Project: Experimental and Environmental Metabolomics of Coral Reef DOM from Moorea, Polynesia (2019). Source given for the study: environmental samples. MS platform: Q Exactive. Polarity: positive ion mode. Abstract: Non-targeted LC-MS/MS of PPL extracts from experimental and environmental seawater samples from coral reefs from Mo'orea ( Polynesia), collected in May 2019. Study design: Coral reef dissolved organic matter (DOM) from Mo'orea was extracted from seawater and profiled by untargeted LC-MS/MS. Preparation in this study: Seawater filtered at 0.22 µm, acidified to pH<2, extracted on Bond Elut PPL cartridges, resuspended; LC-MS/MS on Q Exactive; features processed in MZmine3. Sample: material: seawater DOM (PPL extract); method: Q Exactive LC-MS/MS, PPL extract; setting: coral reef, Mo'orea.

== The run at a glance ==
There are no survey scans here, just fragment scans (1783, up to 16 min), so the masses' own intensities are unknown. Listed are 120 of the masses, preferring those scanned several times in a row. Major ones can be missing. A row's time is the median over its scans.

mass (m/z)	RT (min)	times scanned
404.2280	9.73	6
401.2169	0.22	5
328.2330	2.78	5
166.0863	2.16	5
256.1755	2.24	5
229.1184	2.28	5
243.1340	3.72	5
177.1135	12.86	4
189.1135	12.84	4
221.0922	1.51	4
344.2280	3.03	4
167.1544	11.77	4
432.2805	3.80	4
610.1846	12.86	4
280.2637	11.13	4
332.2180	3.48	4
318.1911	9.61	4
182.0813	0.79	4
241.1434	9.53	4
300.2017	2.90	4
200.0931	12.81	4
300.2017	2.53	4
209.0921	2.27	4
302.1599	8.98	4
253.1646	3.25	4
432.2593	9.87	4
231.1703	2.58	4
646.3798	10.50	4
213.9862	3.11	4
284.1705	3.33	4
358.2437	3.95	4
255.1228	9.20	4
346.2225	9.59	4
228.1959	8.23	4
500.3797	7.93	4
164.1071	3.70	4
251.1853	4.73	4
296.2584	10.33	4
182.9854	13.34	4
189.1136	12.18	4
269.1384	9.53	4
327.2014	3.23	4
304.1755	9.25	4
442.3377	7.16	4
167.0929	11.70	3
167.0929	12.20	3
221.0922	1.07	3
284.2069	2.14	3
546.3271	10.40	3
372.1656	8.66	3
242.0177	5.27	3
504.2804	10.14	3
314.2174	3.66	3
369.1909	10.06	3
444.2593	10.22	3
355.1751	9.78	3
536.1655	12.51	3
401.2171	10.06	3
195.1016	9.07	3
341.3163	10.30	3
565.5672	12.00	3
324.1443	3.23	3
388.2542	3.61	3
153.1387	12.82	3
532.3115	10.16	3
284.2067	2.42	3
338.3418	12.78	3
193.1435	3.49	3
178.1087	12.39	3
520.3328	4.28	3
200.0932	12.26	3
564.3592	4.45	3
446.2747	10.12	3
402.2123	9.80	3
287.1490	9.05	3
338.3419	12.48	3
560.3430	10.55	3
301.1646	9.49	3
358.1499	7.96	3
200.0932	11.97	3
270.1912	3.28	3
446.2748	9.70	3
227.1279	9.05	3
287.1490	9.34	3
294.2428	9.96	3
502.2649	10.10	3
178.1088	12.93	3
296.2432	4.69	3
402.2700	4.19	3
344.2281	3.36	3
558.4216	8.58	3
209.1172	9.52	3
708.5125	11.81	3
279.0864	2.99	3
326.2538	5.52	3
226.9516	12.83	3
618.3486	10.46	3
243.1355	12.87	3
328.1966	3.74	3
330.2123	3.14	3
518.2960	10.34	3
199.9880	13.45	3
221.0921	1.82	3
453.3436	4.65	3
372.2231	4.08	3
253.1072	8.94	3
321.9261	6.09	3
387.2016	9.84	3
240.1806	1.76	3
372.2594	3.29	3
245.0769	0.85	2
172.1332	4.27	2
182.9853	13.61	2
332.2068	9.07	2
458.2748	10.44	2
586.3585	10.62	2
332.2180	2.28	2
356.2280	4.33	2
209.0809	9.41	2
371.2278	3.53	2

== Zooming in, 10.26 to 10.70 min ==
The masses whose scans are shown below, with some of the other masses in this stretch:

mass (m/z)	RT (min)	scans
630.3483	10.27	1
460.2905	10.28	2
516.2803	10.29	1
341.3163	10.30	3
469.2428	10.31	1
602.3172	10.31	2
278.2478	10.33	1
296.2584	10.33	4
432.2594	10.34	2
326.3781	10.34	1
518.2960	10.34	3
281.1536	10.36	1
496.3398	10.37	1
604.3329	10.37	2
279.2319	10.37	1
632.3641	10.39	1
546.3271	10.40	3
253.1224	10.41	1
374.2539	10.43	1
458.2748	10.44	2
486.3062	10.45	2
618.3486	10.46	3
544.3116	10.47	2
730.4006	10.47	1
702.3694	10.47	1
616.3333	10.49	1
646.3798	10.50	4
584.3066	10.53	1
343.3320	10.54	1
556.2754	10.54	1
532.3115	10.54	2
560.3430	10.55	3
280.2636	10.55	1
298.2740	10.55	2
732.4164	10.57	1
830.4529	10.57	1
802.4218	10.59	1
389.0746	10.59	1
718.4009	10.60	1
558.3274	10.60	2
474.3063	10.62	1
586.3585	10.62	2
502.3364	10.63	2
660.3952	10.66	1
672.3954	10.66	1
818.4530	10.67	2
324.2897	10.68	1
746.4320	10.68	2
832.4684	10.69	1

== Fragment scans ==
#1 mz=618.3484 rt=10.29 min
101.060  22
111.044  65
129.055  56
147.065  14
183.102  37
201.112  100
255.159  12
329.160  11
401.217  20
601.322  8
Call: Likely (AA-BD)3 cyclic, O=C1CCCCC(=O)OCCCCOC(=O)CCCCC(=O)OCCCCOC(=O)CCCCC(=O)OCCCCO1 (C30H48O12, [M+NH4]+). (p = 0.82).
Ranked candidates for C30H48O12 [M+NH4]+: (AA-BD)3 cyclic, O=C1CCCCC(=O)OCCCCOC(=O)CCCCC(=O)OCCCCOC(=O)CCCCC(=O)OCCCCO1 (0.82); something else (0.18)
Peaks: 101.060 C5H9O2+; 111.044 C6H7O2+; 129.055 C6H9O3+; 147.065 C6H11O4+; 183.102 C10H15O3+; 201.112 C10H17O4+; 255.159 C14H23O4+; 329.160 C16H25O7+; 401.217 C20H33O8+; 601.322 C30H49O12+ (loss of NH3)

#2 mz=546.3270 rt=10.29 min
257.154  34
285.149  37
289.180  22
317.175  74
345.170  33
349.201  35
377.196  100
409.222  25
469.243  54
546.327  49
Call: Best ion formula, uncertain: C27H48NO10+. Much of the strong signal is not assigned to this ion.

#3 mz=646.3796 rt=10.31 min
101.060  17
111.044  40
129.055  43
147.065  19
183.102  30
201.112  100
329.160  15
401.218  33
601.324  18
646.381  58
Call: Best ion formula, uncertain: C32H56NO12+. (p = 0.65).
Ranked candidates for C32H52O12 [M+NH4]+: O=C1CCCCCCC(=O)OCCCCOC(=O)CCCCC(=O)OCCCCOC(=O)CCCCC(=O)OCCCCO1 (in silico) (0.10); something else (0.90)
Peaks: 101.060 C5H9O2+; 111.044 C6H7O2+; 129.055 C6H9O3+; 147.065 C6H11O4+; 183.102 C10H15O3+; 201.112 C10H17O4+; 329.160 C16H25O7+; 401.218 C20H33O8+; 601.324 C30H49O12+ (loss of C2H7N); 646.381 precursor

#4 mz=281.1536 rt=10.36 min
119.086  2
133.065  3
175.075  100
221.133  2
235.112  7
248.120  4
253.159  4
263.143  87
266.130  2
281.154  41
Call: The ion is C19H21O2+. (p = 1.00).
Peaks: 175.075 C11H11O2+; 235.112 C17H15O+ (loss of C2H6O); 263.143 C19H19O+ (loss of H2O); 281.154 precursor

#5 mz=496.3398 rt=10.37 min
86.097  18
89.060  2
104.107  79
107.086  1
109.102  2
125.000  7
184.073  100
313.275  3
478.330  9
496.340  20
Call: [M+H]+ of LPC 16:0, C24H50NO7P (rule-based lipid annotation).
Peaks: 86.097 C5H12N+; 104.107 C5H14NO+; 125.000 C2H6O4P+; 184.073 C5H15NO4P+; 478.330 C24H49NO6P+ (loss of H2O); 496.340 precursor

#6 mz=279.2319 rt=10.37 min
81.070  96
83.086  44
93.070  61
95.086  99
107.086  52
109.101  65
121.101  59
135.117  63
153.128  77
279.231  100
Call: The ion is C18H31O2+. (p = 1.00).
Peaks: 81.070 C6H9+; 83.086 C6H11+; 93.070 C7H9+; 95.086 C7H11+; 107.086 C8H11+; 109.101 C8H13+; 121.101 C9H13+; 135.117 C10H15+; 153.128 C10H17O+; 279.231 precursor

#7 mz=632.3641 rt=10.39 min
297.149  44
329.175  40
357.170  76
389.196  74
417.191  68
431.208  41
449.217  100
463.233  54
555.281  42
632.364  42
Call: The ion is C31H54NO12+. This scan alone may not settle the call. Much of the strong signal is not assigned to this ion.

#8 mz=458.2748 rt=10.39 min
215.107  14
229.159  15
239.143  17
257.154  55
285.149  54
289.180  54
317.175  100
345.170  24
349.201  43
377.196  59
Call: Ion C23H40NO8+, likely [M+NH4]+ of C23H36O8; structure open. Much of the strong signal is not assigned to this ion.

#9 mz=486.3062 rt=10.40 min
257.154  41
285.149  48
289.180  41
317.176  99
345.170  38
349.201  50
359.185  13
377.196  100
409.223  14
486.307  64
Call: Best ion formula, uncertain: C25H44NO8+. This scan alone may not settle the call. Much of the strong signal is not assigned to this ion.

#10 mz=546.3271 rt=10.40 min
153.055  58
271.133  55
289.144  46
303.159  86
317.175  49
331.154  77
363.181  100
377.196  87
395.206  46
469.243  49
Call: Fragments with one fitting formula: 153.055 C8H9O3+.

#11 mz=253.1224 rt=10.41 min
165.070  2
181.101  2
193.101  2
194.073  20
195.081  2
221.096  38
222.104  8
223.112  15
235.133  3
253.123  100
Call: The ion is C17H17O2+. (p = 1.00).
Peaks: 165.070 C13H9+ (loss of C4H8O2); 181.101 C14H13+ (loss of C3H4O2); 193.101 C15H13+ (loss of C2H4O2); 194.073 C14H10O+•; 195.081 C14H11O+ (loss of C3H6O); 221.096 C16H13O+ (loss of CH4O); 222.104 C16H14O+•; 223.112 C16H15O+ (loss of CH2O); 253.123 precursor

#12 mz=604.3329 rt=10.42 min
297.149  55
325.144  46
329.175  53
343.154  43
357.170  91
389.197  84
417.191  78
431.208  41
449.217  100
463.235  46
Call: No confident match or formula.

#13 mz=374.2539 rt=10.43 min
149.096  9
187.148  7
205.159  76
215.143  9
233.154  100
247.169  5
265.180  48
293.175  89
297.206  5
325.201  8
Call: Ion C19H36NO6+, likely [M+NH4]+ of C19H32O6; structure open. (p = 0.99).
Peaks: 149.096 C10H13O+; 187.148 C14H19+; 205.159 C14H21O+; 247.169 C16H23O2+; 265.180 C16H25O3+; 293.175 C17H25O4+; 297.206 C17H29O4+ (loss of C2H7NO2); 325.201 C18H29O5+

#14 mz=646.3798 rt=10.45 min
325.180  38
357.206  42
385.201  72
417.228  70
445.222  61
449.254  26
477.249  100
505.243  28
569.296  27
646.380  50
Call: Best ion formula, uncertain: C32H56NO12+. This scan alone may not settle the call. Much of the strong signal is not assigned to this ion.

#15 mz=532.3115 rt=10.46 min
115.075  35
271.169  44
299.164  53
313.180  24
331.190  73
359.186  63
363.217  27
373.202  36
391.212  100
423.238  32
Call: Best ion formula, uncertain: C26H46NO10+. This scan alone may not settle the call. Much of the strong signal is not assigned to this ion.

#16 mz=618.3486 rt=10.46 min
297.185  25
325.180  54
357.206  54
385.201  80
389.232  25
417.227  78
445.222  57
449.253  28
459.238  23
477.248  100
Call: The ion is C30H52NO12+. This scan alone may not settle the call. Much of the strong signal is not assigned to this ion.

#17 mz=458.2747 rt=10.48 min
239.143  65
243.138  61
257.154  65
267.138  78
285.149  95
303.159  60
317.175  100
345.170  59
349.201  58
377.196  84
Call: Ion C23H40NO8+, likely [M+NH4]+ of C23H36O8; structure open. Much of the strong signal is not assigned to this ion.

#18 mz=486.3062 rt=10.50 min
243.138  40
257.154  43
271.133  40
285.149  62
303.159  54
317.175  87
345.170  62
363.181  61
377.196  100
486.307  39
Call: Best ion formula, uncertain: C25H44NO8+. This scan alone may not settle the call. Much of the strong signal is not assigned to this ion.

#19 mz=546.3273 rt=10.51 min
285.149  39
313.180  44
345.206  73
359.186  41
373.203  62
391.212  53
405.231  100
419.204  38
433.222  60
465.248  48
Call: No confident match or formula.

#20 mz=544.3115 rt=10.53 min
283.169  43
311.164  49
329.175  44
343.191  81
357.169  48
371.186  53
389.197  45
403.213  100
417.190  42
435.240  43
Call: No confident match or formula.

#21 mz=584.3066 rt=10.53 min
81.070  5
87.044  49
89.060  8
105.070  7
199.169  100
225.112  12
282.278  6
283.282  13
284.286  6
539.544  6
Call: Candidate ion formulas, none certain: C29H46NO11+ 0.72. If C29H46NO11+: assigned product ions: 225.112 C12H17O4+, 199.169 C12H23O2+, 105.070 C8H9+, 89.060 C4H9O2+, 87.044 C4H7O2+, 81.070 C6H9+.

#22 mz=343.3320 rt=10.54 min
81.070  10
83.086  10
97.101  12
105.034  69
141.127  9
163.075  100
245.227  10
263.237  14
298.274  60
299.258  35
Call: Best ion formula, uncertain: C20H43N2O2+. The call may need more than this one scan.

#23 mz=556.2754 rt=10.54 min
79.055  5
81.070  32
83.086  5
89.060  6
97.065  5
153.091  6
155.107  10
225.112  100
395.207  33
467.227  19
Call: Ion C27H42NO11+, likely [M+NH4]+ of C27H38O11; structure open. (p = 0.82). Likely class: Carboxylic acids and derivatives.
Ranked candidates for C27H38O11 [M+NH4]+: C=CC(=O)OCC(CC)(COCCC(=O)OCC(CC)(COC(=O)C=C)COC(=O)C=C)COC(=O)C=C (0.46); C=CC(=O)OCCC(=O)OCC(CC)(COCC(CC)(COC(=O)C=C)COC(=O)C=C)COC(=O)C=C (in silico) (0.04); something else (0.50)
Peaks: 79.055 C6H7+; 81.070 C6H9+; 83.086 C6H11+; 89.060 C4H9O2+; 97.065 C6H9O+; 153.091 C9H13O2+; 155.107 C9H15O2+; 225.112 C12H17O4+; 395.207 C21H31O7+

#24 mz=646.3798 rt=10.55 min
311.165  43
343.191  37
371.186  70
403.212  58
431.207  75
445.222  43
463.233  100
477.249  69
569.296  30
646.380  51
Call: Best ion formula, uncertain: C32H56NO12+. This scan alone may not settle the call. Much of the strong signal is not assigned to this ion.

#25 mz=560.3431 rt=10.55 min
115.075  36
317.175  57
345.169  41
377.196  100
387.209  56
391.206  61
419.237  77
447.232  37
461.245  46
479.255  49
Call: Fragments with one fitting formula: 115.075 C6H11O2+.

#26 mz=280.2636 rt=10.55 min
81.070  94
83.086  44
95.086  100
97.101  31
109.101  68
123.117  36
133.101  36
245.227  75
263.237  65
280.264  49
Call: The ion is C18H34NO+. (p = 0.99). Likely class: Fatty Acyls.
Peaks: 81.070 C6H9+; 83.086 C6H11+; 95.086 C7H11+; 97.101 C7H13+; 109.101 C8H13+; 123.117 C9H15+; 133.101 C10H13+; 245.227 C18H29+ (loss of H2O + NH3); 263.237 C18H31O+ (loss of NH3); 280.264 precursor

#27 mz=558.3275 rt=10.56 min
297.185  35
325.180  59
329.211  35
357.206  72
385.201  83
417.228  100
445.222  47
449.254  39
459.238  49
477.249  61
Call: Best ion formula, uncertain: C28H48NO10+. Another ion of the same compound would help confirm this. Much of the strong signal is not assigned to this ion.

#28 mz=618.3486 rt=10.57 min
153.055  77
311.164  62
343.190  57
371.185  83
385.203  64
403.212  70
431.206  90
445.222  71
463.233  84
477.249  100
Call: The ion is C30H52NO12+. This scan alone may not settle the call. Much of the strong signal is not assigned to this ion.

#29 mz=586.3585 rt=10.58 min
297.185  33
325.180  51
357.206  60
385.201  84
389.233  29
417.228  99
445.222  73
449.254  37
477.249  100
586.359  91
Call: Best ion formula, uncertain: C30H52NO10+. This scan alone may not settle the call. Much of the strong signal is not assigned to this ion.

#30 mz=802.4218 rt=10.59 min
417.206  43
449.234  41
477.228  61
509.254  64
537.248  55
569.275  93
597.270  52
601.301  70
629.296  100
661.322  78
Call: Unknown.

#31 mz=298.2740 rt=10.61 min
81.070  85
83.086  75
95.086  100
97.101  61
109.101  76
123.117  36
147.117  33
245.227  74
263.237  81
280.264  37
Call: The ion is C18H36NO2+. (p = 1.00). Likely class: Fatty Acyls.
Peaks: 81.070 C6H9+; 83.086 C6H11+; 95.086 C7H11+; 97.101 C7H13+; 109.101 C8H13+; 123.117 C9H15+; 147.117 C11H15+; 245.227 C18H29+ (loss of 2 H2O + NH3); 263.237 C18H31O+ (loss of H2O + NH3); 280.264 C18H34NO+ (loss of H2O)

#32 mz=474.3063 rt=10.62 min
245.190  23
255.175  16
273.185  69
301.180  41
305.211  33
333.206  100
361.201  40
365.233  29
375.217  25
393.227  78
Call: Ion C24H44NO8+, likely [M+NH4]+ of C24H40O8; structure open. Much of the strong signal is not assigned to this ion.

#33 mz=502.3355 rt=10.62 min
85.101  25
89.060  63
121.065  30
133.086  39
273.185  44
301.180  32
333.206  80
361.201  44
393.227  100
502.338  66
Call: Fragments with one fitting formula: 133.086 C6H13O3+, 121.065 C8H9O+, 89.060 C4H9O2+, 85.101 C6H13+.

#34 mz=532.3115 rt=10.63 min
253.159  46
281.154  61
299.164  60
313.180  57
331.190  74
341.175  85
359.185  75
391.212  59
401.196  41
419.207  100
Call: Best ion formula, uncertain: C26H46NO10+. This scan alone may not settle the call. Much of the strong signal is not assigned to this ion.

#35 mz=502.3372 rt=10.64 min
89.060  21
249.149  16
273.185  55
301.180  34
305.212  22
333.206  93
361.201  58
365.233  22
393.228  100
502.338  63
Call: The ion is C26H48NO8+. This scan alone may not settle the call. Much of the strong signal is not assigned to this ion.

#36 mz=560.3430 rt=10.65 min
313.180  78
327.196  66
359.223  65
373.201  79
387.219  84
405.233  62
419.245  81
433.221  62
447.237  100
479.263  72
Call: Unassigned.

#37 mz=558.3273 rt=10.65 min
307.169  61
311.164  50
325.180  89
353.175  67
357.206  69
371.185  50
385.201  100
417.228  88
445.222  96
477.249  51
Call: Unknown.

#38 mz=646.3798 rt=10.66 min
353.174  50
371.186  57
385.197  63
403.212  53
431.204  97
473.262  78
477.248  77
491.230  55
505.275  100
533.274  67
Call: Best ion formula, uncertain: C32H56NO12+. This scan alone may not settle the call.

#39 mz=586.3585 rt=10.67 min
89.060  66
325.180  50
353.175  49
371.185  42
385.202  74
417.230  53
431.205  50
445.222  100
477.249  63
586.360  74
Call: Best ion formula, uncertain: C30H52NO10+. This scan alone may not settle the call. Much of the strong signal is not assigned to this ion.

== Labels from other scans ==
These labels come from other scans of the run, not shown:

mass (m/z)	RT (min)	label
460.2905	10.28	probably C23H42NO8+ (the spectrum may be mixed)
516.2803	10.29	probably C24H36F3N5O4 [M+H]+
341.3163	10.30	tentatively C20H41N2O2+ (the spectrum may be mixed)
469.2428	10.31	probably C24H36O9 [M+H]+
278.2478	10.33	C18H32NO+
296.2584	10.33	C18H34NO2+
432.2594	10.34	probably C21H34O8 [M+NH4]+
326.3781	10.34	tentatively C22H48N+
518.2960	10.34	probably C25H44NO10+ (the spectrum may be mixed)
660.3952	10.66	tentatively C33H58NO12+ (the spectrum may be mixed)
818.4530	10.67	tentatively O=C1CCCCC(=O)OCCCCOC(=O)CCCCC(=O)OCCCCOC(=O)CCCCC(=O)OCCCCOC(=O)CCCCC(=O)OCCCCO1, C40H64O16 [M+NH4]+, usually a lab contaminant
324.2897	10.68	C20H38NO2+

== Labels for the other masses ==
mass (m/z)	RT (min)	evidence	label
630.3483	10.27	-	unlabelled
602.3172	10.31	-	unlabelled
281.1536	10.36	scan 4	C19H21O2+
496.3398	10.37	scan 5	LPC 16:0, C24H50NO7P [M+H]+
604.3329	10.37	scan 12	unlabelled
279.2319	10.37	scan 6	C18H31O2+
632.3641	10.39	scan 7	probably C31H54NO12+ (the spectrum may be mixed)
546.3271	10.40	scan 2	tentatively C27H48NO10+ (the spectrum may be mixed)
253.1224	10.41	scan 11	C17H17O2+
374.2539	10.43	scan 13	probably C19H32O6 [M+NH4]+
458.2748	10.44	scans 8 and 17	probably C23H36O8 [M+NH4]+ (the spectrum may be mixed)
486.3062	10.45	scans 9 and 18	tentatively C25H44NO8+ (the spectrum may be mixed)
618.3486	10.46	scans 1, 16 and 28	likely (AA-BD)3 cyclic, C30H48O12 [M+NH4]+, usually a lab contaminant
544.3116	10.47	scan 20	unlabelled
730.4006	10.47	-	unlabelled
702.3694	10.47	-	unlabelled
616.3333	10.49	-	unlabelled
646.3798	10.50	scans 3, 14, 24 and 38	tentatively C32H56NO12+
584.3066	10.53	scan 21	unlabelled
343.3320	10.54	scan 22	tentatively C20H43N2O2+
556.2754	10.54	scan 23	probably C27H38O11 [M+NH4]+
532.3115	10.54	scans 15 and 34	tentatively C26H46NO10+ (the spectrum may be mixed)
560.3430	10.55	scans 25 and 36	unlabelled
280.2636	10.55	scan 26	C18H34NO+
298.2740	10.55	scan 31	C18H36NO2+
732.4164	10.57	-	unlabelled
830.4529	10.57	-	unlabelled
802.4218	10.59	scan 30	unlabelled
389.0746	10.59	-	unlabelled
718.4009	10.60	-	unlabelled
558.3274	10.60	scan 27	tentatively C28H48NO10+ (the spectrum may be mixed)
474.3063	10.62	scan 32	probably C24H40O8 [M+NH4]+ (the spectrum may be mixed)
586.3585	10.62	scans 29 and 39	tentatively C30H52NO10+ (the spectrum may be mixed)
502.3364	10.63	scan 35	probably C26H48NO8+ (the spectrum may be mixed)
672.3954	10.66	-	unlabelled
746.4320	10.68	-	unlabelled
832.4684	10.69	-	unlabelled